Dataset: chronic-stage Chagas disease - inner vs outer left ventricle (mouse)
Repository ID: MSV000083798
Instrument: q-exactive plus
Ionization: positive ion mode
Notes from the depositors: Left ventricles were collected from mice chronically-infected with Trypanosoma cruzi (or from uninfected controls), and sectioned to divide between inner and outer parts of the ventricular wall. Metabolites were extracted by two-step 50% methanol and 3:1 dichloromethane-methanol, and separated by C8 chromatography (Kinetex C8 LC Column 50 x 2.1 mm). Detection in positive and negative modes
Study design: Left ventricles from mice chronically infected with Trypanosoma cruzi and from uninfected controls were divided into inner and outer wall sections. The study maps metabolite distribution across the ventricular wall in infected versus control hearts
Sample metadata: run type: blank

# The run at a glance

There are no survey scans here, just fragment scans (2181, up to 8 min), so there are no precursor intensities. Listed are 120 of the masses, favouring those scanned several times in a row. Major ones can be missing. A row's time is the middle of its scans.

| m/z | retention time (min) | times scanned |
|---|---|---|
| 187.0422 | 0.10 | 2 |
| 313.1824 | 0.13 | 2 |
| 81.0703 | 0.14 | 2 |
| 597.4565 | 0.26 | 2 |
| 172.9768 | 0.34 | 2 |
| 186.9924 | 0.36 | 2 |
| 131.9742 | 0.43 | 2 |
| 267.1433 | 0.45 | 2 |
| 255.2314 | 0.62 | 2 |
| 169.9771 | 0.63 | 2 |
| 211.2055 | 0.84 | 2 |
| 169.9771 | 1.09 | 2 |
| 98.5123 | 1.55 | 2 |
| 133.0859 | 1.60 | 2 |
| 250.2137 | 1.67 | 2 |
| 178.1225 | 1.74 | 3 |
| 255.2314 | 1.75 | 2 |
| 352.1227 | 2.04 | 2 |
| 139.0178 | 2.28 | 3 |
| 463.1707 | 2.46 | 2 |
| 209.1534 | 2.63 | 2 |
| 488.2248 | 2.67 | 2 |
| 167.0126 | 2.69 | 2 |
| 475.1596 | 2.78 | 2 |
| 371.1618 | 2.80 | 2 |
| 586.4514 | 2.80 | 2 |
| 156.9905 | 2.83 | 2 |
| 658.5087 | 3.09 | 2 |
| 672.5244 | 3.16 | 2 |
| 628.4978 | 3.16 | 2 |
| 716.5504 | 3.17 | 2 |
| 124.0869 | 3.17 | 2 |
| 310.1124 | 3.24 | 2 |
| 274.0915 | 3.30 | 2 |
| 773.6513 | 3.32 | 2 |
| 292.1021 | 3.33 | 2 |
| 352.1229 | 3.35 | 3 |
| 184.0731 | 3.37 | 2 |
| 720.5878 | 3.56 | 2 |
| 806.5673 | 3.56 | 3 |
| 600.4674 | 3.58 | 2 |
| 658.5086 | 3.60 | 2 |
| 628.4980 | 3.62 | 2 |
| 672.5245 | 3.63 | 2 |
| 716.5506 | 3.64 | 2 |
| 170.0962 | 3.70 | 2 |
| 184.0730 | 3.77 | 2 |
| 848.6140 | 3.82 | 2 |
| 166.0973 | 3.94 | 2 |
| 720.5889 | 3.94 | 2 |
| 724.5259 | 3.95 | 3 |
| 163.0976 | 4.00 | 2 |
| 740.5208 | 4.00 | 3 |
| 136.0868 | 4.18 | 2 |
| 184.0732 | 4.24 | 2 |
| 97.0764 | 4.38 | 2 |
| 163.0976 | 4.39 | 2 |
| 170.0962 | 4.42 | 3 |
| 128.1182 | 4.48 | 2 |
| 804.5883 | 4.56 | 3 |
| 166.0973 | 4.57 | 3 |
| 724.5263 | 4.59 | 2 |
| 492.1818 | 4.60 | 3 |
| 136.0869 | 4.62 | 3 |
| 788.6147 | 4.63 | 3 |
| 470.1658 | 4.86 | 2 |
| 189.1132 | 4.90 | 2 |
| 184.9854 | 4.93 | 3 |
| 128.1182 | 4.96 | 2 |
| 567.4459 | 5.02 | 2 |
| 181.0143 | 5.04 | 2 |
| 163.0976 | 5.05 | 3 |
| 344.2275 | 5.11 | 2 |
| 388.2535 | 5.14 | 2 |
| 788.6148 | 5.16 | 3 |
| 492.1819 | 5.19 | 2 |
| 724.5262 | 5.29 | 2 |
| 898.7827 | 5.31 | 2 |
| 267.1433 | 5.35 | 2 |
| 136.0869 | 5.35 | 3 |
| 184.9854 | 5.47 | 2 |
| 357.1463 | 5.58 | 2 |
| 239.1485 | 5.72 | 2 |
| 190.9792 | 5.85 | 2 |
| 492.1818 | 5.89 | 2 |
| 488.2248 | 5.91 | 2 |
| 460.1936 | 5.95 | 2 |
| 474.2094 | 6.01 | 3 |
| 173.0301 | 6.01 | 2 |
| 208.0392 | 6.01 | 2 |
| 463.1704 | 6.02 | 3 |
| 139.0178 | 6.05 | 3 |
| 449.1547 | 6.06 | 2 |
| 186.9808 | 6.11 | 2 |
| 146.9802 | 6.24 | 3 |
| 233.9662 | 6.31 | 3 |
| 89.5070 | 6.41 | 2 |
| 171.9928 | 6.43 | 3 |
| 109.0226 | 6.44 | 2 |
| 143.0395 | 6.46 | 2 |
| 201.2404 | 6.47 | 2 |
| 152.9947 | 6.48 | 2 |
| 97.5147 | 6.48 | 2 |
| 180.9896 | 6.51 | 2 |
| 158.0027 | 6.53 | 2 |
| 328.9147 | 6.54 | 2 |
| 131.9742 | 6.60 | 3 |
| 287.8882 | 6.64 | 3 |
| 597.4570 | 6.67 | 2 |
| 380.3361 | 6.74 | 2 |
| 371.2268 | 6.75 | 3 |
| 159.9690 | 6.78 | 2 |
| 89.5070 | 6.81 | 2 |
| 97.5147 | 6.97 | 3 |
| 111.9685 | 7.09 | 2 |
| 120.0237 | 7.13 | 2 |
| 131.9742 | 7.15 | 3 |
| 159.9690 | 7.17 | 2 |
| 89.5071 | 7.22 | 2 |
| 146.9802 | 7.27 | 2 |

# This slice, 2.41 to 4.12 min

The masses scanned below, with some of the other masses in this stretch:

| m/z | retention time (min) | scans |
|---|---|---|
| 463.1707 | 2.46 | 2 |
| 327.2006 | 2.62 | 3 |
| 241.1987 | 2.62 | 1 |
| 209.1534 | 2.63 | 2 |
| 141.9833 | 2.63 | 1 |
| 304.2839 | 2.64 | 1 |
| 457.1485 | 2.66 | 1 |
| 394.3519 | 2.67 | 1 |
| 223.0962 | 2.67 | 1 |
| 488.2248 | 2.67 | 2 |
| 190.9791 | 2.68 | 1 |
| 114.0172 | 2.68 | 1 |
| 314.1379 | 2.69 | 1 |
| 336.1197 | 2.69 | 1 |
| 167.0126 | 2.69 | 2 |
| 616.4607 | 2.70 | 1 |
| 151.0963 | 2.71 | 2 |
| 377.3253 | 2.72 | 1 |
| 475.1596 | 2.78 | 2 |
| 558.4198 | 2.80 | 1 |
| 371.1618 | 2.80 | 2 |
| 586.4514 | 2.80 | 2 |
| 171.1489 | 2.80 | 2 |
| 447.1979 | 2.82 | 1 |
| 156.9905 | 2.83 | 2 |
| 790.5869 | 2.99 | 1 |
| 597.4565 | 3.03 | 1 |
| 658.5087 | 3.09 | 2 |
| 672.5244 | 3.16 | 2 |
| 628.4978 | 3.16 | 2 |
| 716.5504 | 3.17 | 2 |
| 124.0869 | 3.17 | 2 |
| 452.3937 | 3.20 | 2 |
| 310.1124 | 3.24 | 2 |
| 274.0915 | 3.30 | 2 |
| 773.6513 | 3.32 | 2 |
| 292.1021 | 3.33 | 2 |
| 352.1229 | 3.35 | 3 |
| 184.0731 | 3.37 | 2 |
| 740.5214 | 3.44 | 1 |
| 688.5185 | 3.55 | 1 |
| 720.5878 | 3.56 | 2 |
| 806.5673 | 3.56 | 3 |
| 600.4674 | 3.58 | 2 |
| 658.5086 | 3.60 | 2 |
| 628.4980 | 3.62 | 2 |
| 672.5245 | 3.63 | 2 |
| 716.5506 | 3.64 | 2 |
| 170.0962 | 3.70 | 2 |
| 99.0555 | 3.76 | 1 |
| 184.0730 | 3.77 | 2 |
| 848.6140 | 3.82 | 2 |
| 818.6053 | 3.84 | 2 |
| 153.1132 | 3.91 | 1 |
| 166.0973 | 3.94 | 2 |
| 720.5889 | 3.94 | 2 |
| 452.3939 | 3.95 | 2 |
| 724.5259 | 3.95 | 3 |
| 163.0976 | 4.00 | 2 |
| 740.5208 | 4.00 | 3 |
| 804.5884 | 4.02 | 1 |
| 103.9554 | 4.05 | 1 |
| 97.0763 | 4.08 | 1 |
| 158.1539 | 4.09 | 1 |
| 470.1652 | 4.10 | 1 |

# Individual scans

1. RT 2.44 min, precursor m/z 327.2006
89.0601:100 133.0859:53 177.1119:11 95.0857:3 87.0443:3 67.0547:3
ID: Composition C14H31O8+; not identified further. Estimated probability 1.00. Class: Organooxygen compounds.

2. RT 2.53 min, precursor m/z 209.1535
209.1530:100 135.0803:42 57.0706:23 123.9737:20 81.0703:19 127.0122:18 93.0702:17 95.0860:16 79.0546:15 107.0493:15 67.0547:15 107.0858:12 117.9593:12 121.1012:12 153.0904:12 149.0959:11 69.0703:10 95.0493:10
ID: Composition C13H21O2+; not identified further. Estimated probability 0.99.

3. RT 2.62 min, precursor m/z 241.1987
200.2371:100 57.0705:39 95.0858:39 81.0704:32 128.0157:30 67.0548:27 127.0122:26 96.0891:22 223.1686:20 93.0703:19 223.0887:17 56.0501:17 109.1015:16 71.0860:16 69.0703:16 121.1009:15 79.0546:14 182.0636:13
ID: Composition C14H26NO2+; not identified further. What was isolated is the M+1 isotope of that ion. Estimated probability 0.96.

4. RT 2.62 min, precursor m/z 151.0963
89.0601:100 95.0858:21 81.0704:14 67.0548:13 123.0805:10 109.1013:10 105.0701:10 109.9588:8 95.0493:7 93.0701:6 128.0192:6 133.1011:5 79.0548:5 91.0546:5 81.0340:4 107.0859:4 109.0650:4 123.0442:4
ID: Ion C6H15O4+, likely [M+H]+ of C6H14O4; structure open. Estimated probability 0.99. Class: Organooxygen compounds.
Chance of each structure for C6H14O4 [M+H]+: Triethylene glycol, OCCOCCOCCO, p=0.62; not listed, p=0.38

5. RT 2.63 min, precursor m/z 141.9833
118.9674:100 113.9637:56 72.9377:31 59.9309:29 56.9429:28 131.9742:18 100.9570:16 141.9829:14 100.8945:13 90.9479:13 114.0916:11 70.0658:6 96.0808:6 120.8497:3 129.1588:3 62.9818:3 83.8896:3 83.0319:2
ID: Likely inorganic or metal-containing ion. Estimated probability 0.80.

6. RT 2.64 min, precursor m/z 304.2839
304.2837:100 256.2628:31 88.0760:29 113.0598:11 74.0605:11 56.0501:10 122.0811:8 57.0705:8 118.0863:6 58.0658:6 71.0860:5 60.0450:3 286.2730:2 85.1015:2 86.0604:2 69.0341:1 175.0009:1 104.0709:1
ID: Composition C17H38NO3+; not identified further. Estimated probability 0.98. Class: Organonitrogen compounds.

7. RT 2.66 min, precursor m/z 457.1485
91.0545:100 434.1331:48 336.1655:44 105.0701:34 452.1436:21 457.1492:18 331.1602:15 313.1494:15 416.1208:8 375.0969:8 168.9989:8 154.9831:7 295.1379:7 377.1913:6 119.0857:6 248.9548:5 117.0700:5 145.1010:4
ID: Small ions: 119.0857 C9H11+, 105.0701 C8H9+, 91.0545 C7H7+. No formula scored well. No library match.

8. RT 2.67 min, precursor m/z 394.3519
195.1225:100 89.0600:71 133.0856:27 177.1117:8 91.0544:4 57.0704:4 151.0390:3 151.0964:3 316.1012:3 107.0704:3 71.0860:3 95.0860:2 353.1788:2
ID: Ion C21H48NO5+, likely [M+NH4]+ of C21H44O5; structure open. Estimated probability 0.97. Class: Organooxygen compounds.
Chance of each structure for C21H44O5 [M+NH4]+: 2-[2-[2-(2-tridecoxyethoxy)ethoxy]ethoxy]ethanol, CCCCCCCCCCCCCOCCOCCOCCOCCO, p=0.09; 2-[2-[2-(2-tridecan-7-yloxyethoxy)ethoxy]ethoxy]ethanol, CCCCCCC(CCCCCC)OCCOCCOCCOCCO, p=0.06; CCCCCCCCCCCC(C)OCCOCCOCCOCCO (in silico), p=0.04; not listed, p=0.81

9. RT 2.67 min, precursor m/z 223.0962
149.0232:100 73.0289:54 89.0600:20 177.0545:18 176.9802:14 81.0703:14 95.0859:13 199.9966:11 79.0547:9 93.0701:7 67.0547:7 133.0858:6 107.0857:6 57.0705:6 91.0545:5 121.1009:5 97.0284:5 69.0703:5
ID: Neutral losses: C2H6O to 177.0545. [M+H]+ of C12H14O4; a weak lead is Diethyl phthalate, CCOC(=O)c1ccccc1C(=O)OCC or something close to it. Estimated probability 0.52.
Chance of each structure for C12H14O4 [M+H]+: Diethyl phthalate, CCOC(=O)c1ccccc1C(=O)OCC, p=0.36; not listed, p=0.64

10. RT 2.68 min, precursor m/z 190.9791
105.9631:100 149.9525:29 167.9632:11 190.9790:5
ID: Likely inorganic or metal-containing ion. Estimated probability 0.80.

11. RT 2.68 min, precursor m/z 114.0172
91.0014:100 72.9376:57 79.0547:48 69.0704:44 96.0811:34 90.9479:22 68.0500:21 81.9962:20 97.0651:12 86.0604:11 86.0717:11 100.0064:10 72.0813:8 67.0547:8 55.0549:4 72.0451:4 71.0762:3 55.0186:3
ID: No formula scored well. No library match.

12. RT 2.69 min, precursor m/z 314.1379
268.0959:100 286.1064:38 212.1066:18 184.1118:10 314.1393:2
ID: Neutral losses: C2H4 to 286.1064, C2H6O to 268.0959. [M+H]+ of C18H19NO4: Coumarin 314, CCOC(=O)c1cc2cc3c4c(c2oc1=O)CCCN4CCC3.

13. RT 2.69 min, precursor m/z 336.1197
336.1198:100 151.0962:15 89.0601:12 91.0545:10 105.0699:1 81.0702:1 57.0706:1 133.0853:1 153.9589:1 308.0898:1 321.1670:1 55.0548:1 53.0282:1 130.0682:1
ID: Appears at about the same time as scan 12, and together they fit one molecule, C18H19NO4, as [M+H]+ there and [M+Na]+ here. So this ion is probably C18H19NNaO4+.

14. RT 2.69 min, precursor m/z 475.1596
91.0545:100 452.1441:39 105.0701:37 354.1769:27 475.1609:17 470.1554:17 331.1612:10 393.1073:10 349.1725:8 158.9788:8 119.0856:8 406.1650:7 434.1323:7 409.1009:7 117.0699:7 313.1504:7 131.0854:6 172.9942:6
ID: Small ions: 131.0854 C10H11+, 119.0856 C9H11+, 117.0699 C9H9+, 105.0701 C8H9+, 91.0545 C7H7+. No formula scored well. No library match.

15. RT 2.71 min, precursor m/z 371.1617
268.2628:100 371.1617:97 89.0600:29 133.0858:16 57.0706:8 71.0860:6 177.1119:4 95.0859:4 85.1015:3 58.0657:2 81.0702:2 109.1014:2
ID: Small ions: 133.0858 C6H13O3+, 89.0600 C4H9O2+, 71.0860 C5H11+, 57.0706 C4H9+. No formula scored well. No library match.

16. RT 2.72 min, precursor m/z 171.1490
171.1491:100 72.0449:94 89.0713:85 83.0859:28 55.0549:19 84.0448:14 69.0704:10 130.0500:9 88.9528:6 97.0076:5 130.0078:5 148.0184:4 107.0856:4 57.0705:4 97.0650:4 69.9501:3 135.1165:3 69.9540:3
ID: Ion C9H19N2O+, likely [M+H]+ of C9H18N2O; structure open. Estimated probability 0.91.
Chance of each structure for C9H18N2O [M+H]+: 3-Cyclohexyl-1,1-dimethylurea, CN(C)C(=O)NC1CCCCC1, p=0.49; not listed, p=0.51

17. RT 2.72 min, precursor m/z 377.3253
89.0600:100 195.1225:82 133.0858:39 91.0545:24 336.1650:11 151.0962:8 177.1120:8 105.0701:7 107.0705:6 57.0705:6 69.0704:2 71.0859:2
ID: Ion C21H45O5+, likely [M+H]+ of C21H44O5; structure open. Estimated probability 0.99. Class: Organooxygen compounds.
Chance of each structure for C21H44O5 [M+H]+: 2-[2-[2-(2-tridecoxyethoxy)ethoxy]ethoxy]ethanol, CCCCCCCCCCCCCOCCOCCOCCOCCO, p=0.30; not listed, p=0.70

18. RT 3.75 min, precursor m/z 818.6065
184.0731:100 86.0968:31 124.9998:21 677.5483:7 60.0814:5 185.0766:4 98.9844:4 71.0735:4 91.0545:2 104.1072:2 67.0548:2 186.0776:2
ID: Lipid: PC O-40:7 (C48H84NO7P, [M+H]+).

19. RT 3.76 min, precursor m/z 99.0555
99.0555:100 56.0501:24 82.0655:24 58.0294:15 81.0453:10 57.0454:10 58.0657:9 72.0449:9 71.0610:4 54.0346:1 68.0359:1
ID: Composition C4H7N2O+; not identified further. Estimated probability 1.00.

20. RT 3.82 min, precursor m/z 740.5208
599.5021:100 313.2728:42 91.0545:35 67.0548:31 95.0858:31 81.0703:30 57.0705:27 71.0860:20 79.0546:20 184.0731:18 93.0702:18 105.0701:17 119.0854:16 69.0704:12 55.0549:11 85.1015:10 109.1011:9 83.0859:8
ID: Composition C41H75NO8P+; not identified further. Estimated probability 1.00. Class: Glycerophospholipids.

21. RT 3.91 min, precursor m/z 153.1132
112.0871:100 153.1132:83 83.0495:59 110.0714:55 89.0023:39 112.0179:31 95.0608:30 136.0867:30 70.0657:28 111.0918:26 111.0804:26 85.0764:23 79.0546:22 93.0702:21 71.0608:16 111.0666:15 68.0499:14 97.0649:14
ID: Composition C7H13N4+; not identified further. Estimated probability 0.94.

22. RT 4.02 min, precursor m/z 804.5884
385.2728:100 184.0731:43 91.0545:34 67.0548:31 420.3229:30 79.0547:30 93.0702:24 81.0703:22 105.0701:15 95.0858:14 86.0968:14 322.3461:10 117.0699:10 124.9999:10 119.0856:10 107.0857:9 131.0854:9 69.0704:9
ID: Composition C47H83NO7P+; not identified further. Estimated probability 0.99. Class: Glycerophospholipids.

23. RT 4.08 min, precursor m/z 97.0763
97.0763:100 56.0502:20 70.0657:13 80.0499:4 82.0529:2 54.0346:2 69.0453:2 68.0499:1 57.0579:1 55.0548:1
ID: Composition C5H9N2+; not identified further. Estimated probability 1.00.

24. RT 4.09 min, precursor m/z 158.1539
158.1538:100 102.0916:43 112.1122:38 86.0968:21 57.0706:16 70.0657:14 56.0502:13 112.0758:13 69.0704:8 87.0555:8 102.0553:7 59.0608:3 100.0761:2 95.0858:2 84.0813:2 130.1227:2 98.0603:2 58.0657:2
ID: Ion C9H20NO+, likely [M+H]+ of C9H19NO; structure open. Estimated probability 0.92.

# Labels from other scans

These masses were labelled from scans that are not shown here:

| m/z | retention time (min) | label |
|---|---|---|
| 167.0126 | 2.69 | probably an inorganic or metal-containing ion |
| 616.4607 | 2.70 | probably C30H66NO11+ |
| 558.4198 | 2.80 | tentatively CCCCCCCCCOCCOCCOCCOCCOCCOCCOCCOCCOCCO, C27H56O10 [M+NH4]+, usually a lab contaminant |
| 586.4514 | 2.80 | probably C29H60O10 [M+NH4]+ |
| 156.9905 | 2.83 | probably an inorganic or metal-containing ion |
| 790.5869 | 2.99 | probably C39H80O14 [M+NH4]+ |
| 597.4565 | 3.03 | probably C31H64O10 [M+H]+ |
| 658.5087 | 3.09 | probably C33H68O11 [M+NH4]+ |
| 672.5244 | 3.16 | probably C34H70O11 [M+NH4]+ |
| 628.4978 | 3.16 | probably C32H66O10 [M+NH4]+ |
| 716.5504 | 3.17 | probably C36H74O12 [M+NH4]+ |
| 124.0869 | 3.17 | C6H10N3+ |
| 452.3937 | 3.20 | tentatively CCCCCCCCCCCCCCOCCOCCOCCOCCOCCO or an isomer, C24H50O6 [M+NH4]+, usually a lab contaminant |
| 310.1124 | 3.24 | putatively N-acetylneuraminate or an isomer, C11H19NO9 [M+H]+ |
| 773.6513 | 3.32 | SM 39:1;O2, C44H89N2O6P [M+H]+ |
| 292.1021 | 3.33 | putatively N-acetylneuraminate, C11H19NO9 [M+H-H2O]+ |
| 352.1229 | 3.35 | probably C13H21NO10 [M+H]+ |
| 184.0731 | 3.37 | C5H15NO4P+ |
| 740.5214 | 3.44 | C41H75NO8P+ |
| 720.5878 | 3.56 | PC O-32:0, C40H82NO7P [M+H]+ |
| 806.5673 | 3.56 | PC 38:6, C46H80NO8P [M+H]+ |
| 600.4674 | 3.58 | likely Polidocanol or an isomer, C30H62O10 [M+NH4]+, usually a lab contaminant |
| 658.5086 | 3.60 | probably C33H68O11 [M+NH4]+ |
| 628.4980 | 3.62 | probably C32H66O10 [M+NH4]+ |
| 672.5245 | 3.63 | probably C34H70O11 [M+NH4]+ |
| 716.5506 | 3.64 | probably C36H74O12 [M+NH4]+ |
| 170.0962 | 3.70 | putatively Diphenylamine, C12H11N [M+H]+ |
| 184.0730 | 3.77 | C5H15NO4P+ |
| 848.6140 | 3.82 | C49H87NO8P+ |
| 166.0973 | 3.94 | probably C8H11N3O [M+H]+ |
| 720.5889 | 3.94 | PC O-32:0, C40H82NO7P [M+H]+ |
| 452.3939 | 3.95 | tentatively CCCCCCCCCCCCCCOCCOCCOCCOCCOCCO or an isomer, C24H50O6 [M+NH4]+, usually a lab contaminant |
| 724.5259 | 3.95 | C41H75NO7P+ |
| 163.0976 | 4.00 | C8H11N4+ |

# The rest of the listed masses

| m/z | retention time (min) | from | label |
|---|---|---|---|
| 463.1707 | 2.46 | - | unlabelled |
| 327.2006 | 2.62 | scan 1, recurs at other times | C14H31O8+ (perhaps background, or a peak's tail) |
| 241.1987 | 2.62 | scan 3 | perhaps an isotope peak of C14H26NO2+ |
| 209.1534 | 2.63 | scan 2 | C13H21O2+ |
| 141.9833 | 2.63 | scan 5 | probably an inorganic or metal-containing ion |
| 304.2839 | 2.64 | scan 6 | C17H38NO3+ |
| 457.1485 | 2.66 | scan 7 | unlabelled |
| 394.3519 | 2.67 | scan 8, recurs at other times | probably C21H44O5 [M+NH4]+ (perhaps background, or a peak's tail) |
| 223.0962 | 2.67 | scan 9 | tentatively Diethyl phthalate or an isomer, C12H14O4 [M+H]+, usually a lab contaminant |
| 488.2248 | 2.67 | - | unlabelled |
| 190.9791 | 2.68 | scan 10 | probably an inorganic or metal-containing ion |
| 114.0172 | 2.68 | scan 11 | unlabelled |
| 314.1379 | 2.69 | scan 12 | likely Coumarin 314, C18H19NO4 [M+H]+, usually a lab contaminant |
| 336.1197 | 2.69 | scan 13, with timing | probably [M+Na]+ of the molecule that gives 314.1379 (likely Coumarin 314), usually a lab contaminant |
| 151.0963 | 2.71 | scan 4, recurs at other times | probably C6H14O4 [M+H]+ (perhaps background, or a peak's tail) |
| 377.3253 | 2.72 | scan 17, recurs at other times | probably C21H44O5 [M+H]+ (perhaps background, or a peak's tail) |
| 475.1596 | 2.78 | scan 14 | unlabelled |
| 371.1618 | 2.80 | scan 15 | unlabelled |
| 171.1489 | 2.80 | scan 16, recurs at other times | probably C9H18N2O [M+H]+ (perhaps background, or a peak's tail) |
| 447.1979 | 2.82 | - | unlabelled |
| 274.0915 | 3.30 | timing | probably [M+H-2H2O]+ of the molecule that gives 310.1124 (putatively N-acetylneuraminate or an isomer) |
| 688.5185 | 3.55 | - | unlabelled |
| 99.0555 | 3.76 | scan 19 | C4H7N2O+ |
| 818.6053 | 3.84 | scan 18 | PC O-40:7, C48H84NO7P [M+H]+ |
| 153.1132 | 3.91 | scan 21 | C7H13N4+ |
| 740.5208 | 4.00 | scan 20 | C41H75NO8P+ |
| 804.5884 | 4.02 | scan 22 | C47H83NO7P+ |
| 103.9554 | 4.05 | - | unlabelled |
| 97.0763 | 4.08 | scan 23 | C5H9N2+ |
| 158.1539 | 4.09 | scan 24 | probably C9H19NO [M+H]+ |
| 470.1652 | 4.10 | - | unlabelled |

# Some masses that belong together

- At 2.69 min, 2 masses probably come from one molecule, likely Coumarin 314 (C18H19NO4), usually a lab contaminant: 314.1379 [M+H]+ and 336.1197 [M+Na]+.
- At 3.24 min, 2 masses probably come from one molecule, putatively N-acetylneuraminate or an isomer (C11H19NO9): 310.1124 [M+H]+ and 274.0915 [M+H-2H2O]+.